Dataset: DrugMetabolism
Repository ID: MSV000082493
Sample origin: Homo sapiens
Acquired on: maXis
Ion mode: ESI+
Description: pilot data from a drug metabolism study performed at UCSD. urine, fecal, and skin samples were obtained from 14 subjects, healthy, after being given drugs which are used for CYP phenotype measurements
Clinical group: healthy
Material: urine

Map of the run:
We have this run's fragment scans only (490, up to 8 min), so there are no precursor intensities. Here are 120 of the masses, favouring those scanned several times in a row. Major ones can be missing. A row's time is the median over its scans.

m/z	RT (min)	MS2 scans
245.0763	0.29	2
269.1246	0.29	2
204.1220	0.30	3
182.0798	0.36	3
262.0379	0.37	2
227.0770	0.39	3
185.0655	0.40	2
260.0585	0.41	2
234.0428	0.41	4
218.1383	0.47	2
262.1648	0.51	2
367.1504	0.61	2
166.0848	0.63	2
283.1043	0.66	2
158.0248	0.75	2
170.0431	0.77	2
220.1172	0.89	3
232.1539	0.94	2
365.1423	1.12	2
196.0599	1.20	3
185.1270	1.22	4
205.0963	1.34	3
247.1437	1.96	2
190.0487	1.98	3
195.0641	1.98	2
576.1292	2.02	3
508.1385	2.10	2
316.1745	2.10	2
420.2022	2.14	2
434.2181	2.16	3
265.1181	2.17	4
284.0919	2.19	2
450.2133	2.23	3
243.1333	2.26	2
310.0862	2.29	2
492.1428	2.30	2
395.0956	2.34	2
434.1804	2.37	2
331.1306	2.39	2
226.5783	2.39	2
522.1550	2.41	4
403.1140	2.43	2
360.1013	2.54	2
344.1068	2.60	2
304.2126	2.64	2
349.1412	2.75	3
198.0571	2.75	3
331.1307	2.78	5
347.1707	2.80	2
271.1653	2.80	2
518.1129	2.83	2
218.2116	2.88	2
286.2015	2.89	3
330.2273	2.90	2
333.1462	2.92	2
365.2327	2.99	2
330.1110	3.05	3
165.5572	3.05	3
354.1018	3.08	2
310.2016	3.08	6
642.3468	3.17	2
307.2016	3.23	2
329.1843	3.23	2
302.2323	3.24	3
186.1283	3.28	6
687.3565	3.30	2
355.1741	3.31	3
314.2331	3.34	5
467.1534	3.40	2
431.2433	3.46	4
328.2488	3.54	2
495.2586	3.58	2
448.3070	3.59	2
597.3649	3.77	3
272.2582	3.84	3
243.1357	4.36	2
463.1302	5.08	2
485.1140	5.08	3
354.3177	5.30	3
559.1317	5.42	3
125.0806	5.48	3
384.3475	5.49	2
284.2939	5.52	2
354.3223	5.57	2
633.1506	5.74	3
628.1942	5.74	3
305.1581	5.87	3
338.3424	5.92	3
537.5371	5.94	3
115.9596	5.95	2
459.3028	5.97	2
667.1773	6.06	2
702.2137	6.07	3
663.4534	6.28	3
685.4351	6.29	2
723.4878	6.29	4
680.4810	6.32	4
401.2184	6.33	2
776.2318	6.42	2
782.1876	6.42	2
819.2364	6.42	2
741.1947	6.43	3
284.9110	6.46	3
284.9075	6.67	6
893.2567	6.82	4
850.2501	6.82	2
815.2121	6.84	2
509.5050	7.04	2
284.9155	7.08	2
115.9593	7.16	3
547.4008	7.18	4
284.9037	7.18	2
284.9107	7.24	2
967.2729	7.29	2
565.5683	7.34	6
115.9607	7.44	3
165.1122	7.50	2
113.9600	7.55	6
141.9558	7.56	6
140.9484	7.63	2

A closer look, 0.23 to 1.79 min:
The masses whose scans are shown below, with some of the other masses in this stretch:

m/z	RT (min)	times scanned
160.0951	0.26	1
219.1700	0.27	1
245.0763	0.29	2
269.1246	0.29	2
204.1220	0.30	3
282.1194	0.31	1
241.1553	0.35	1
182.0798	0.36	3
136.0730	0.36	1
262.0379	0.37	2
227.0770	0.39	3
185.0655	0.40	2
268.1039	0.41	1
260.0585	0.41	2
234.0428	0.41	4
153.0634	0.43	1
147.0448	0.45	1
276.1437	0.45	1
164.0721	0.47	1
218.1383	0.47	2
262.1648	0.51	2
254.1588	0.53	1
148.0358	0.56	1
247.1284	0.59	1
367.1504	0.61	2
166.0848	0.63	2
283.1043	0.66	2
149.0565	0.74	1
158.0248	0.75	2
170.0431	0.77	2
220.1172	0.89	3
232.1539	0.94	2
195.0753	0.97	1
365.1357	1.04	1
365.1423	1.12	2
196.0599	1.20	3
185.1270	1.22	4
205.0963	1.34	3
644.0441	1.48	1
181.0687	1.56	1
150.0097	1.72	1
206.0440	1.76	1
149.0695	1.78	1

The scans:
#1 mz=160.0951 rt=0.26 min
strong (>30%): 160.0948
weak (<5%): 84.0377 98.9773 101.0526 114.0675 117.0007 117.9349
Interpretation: Ion formula probably C7H14NO3+. A better scan would help confirm this.

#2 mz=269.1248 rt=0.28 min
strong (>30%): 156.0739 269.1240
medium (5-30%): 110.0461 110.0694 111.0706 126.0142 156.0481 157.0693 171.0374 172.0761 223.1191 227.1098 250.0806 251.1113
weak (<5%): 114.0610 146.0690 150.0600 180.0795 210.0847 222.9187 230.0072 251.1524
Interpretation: Ion formula probably C11H17N4O4+. A better scan would help confirm this.

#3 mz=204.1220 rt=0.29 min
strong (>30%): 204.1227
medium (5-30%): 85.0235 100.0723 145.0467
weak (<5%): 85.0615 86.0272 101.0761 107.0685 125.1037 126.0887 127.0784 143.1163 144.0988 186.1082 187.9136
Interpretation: Composition C9H18NO4+; not identified further.

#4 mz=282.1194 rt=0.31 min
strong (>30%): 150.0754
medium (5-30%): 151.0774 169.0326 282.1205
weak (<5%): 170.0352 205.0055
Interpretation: Composition C11H16N5O4+; not identified further. (p = 0.95) Likely class: Purine nucleosides. A better scan would help confirm this.

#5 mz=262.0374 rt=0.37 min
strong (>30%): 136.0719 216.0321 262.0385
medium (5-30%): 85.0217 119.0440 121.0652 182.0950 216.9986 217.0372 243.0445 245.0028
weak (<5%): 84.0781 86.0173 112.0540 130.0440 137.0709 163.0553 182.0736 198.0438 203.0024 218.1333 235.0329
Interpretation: [M+H]+ of C9H11NO6S; best candidate, uncertain: tyrosine O-sulfate, NC(Cc1ccc(OS(=O)(=O)O)cc1)C(=O)O. (p = 0.68). Likely class: Carboxylic acids and derivatives. A better scan would help confirm this.
Peak formulas, by exact mass:
- 121.0652 C8H9O+
- 216.0321 C8H10NO4S+ (loss of CH2O2)
- 262.0385 precursor
Ranked candidates for C9H11NO6S [M+H]+:
- tyrosine O-sulfate, NC(Cc1ccc(OS(=O)(=O)O)cc1)C(=O)O (0.68)
- something else (0.32)

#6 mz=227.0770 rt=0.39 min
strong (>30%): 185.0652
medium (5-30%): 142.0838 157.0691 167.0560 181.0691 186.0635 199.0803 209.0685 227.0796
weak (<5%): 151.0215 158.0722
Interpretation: Likely 5-Acetylamino-6-formylamino-3-methyluracil, CC(=O)Nc1c(NC=O)[nH]c(=O)n(C)c1=O (C8H10N4O4, [M+H]+). (p = 0.79). Likely class: Organonitrogen compounds.
Peak formulas, by exact mass:
- 167.0560 C6H7N4O2+ (loss of C2H4O2)
- 185.0652 C6H9N4O3+ (loss of C2H2O)
- 199.0803 C7H11N4O3+ (loss of CO)
Ranked candidates for C8H10N4O4 [M+H]+:
- 5-Acetylamino-6-formylamino-3-methyluracil, CC(=O)Nc1c(NC=O)[nH]c(=O)n(C)c1=O (0.79)
- something else (0.21)

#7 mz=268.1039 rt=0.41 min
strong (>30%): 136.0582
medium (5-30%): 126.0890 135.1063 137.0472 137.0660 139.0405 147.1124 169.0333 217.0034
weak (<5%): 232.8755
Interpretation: [M+H]+ of C10H13N5O4; best candidate, uncertain: Adenosine, Nc1ncnc2c1ncn2C1OC(CO)C(O)C1O. (p = 0.51).
Peak formulas, by exact mass:
- 169.0333 C5H5N4O3+ (loss of C5H9NO)
Ranked candidates for C10H13N5O4 [M+H]+:
- Adenosine, Nc1ncnc2c1ncn2C1OC(CO)C(O)C1O (0.51)
- 5-[(6-aminopurin-9-yl)methyl]oxolane-2,3,4-triol, Nc1ncnc2c1ncn2CC1OC(O)C(O)C1O (0.04)
- something else (0.45)

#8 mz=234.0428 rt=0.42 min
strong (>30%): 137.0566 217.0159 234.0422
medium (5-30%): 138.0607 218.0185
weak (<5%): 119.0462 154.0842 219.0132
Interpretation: Composition C8H12NO5S+; not identified further. (p = 0.96). Likely class: Organic sulfuric acids and derivatives. A better scan would help confirm this.
Peak formulas, by exact mass:
- 217.0159 C8H9O5S+ (loss of NH3)
- 234.0422 precursor

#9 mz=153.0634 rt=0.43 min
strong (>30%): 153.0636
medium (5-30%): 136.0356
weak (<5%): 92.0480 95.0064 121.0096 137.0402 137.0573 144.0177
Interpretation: Ion formula probably C5H10N2NaO2+. A better scan would help confirm this. (p = 0.79).
Peak formulas, by exact mass:
- 136.0356 C5H7NNaO2+ (loss of NH3)
- 153.0636 precursor

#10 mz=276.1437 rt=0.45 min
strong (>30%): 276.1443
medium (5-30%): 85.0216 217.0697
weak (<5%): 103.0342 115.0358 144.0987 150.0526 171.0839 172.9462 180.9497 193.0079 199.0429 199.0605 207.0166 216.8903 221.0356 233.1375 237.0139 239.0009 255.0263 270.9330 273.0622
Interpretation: Ion formula probably C12H22NO6+. A better scan would help confirm this.

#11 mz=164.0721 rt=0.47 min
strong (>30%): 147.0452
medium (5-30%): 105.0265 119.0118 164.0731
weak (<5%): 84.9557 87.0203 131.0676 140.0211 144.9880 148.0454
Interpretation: Precursor loses NH3 to 147.0452. Tentative formulas, best first: C6H14NO2S+ 0.13. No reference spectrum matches.

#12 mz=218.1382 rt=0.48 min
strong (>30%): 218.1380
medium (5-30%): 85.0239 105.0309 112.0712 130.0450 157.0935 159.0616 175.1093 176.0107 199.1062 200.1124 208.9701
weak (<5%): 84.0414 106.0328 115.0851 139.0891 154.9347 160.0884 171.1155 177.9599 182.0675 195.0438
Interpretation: Composition C10H20NO4+; not identified further. A better scan would help confirm this.

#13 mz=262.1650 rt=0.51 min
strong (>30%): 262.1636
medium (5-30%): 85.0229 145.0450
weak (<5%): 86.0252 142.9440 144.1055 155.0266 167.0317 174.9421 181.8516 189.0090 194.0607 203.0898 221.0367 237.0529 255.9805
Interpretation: Ion formula probably C12H24NO5+. A better scan would help confirm this.

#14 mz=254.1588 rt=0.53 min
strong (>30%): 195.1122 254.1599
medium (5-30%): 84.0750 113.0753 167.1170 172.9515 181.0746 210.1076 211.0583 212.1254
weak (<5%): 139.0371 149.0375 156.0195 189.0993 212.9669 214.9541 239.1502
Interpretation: Composition C11H20N5O2+; not identified further. A better scan would help confirm this.

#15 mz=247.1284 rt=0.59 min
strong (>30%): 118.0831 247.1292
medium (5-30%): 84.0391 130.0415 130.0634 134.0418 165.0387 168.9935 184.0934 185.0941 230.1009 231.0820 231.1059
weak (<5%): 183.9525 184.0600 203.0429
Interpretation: Composition C10H19N2O5+; not identified further.

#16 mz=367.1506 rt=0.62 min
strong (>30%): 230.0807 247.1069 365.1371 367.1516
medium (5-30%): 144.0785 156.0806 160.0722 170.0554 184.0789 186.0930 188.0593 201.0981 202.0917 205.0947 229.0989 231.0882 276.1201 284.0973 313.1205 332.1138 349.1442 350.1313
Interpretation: Ion formula probably C17H23N2O7+. (p = 0.76).
Peak formulas, by exact mass:
- 144.0785 C10H10N+
- 156.0806 C11H10N+
- 184.0789 C5H14NO6+
- 205.0947 C11H13N2O2+
- 230.0807 C13H12NO3+
- 247.1069 C13H15N2O3+
- 276.1201 C15H18NO4+ (loss of C2H5NO3)
- 332.1138 C17H18NO6+ (loss of H2O + NH3)
- 367.1516 precursor

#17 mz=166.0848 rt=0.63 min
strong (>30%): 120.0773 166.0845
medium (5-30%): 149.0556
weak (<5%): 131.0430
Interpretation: Tentative formulas, best first: C7H13NNaO2+ 0.10. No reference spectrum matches.

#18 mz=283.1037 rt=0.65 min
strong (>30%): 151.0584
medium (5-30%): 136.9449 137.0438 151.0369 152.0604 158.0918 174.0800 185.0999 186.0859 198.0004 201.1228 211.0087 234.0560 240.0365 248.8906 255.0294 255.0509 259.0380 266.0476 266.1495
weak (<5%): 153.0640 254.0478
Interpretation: Composition C11H15N4O5+; not identified further. A better scan would help confirm this. (p = 0.92).
Peak formulas, by exact mass:
- 151.0584 C5H11O5+
- 158.0918 C6H12N3O2+
- 186.0859 C7H12N3O3+ (loss of C4H3NO2)

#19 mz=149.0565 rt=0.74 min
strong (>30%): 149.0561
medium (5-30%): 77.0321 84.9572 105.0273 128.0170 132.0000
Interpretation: Ion formula probably C7H10NaO2+. A better scan would help confirm this.

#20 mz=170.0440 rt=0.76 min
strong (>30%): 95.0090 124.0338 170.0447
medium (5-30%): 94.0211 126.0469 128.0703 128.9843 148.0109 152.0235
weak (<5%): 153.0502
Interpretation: Ion formula probably C7H8NO4+. A better scan would help confirm this. Some main peaks are unassigned, so the spectrum may be mixed.

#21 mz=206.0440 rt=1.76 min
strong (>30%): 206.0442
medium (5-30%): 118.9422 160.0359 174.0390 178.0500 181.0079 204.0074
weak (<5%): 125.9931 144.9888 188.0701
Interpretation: C10H8NO4+; most likely C10H7NO4 as [M+H]+. No structure assigned.

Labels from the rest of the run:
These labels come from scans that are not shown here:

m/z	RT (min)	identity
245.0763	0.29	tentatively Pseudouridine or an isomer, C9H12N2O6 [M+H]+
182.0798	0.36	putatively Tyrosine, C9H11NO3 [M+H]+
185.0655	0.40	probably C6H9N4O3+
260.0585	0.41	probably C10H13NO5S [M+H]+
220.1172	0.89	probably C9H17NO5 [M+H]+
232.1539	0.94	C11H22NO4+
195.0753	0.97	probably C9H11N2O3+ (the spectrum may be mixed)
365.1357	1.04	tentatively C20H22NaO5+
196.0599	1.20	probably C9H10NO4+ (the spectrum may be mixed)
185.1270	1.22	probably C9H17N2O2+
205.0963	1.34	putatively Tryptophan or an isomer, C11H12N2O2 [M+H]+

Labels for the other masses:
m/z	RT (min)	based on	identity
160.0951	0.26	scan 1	tentatively C7H14NO3+
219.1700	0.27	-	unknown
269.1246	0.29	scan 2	tentatively C11H17N4O4+
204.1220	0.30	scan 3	probably C9H18NO4+
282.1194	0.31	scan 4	probably C11H16N5O4+
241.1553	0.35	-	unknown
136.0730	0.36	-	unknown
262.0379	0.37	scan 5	tentatively tyrosine O-sulfate, C9H11NO6S [M+H]+
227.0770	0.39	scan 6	likely 5-Acetylamino-6-formylamino-3-methyluracil, C8H10N4O4 [M+H]+
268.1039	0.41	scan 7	tentatively Adenosine, C10H13N5O4 [M+H]+
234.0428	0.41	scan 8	probably C8H12NO5S+
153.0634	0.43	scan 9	tentatively C5H10N2NaO2+
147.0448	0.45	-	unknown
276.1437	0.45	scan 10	tentatively C12H22NO6+
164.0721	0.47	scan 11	unknown
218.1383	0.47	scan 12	probably C10H20NO4+
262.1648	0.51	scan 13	tentatively C12H24NO5+
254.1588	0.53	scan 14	probably C11H20N5O2+
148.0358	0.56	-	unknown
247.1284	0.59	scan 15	probably C10H19N2O5+
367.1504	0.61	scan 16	tentatively C17H23N2O7+
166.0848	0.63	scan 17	unknown
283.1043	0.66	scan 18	probably C11H15N4O5+
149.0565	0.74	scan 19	tentatively C7H10NaO2+
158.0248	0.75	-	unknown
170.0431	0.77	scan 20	tentatively C7H8NO4+ (the spectrum may be mixed)
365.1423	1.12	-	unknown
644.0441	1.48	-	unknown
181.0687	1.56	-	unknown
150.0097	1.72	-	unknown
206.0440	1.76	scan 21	probably C10H7NO4 [M+H]+
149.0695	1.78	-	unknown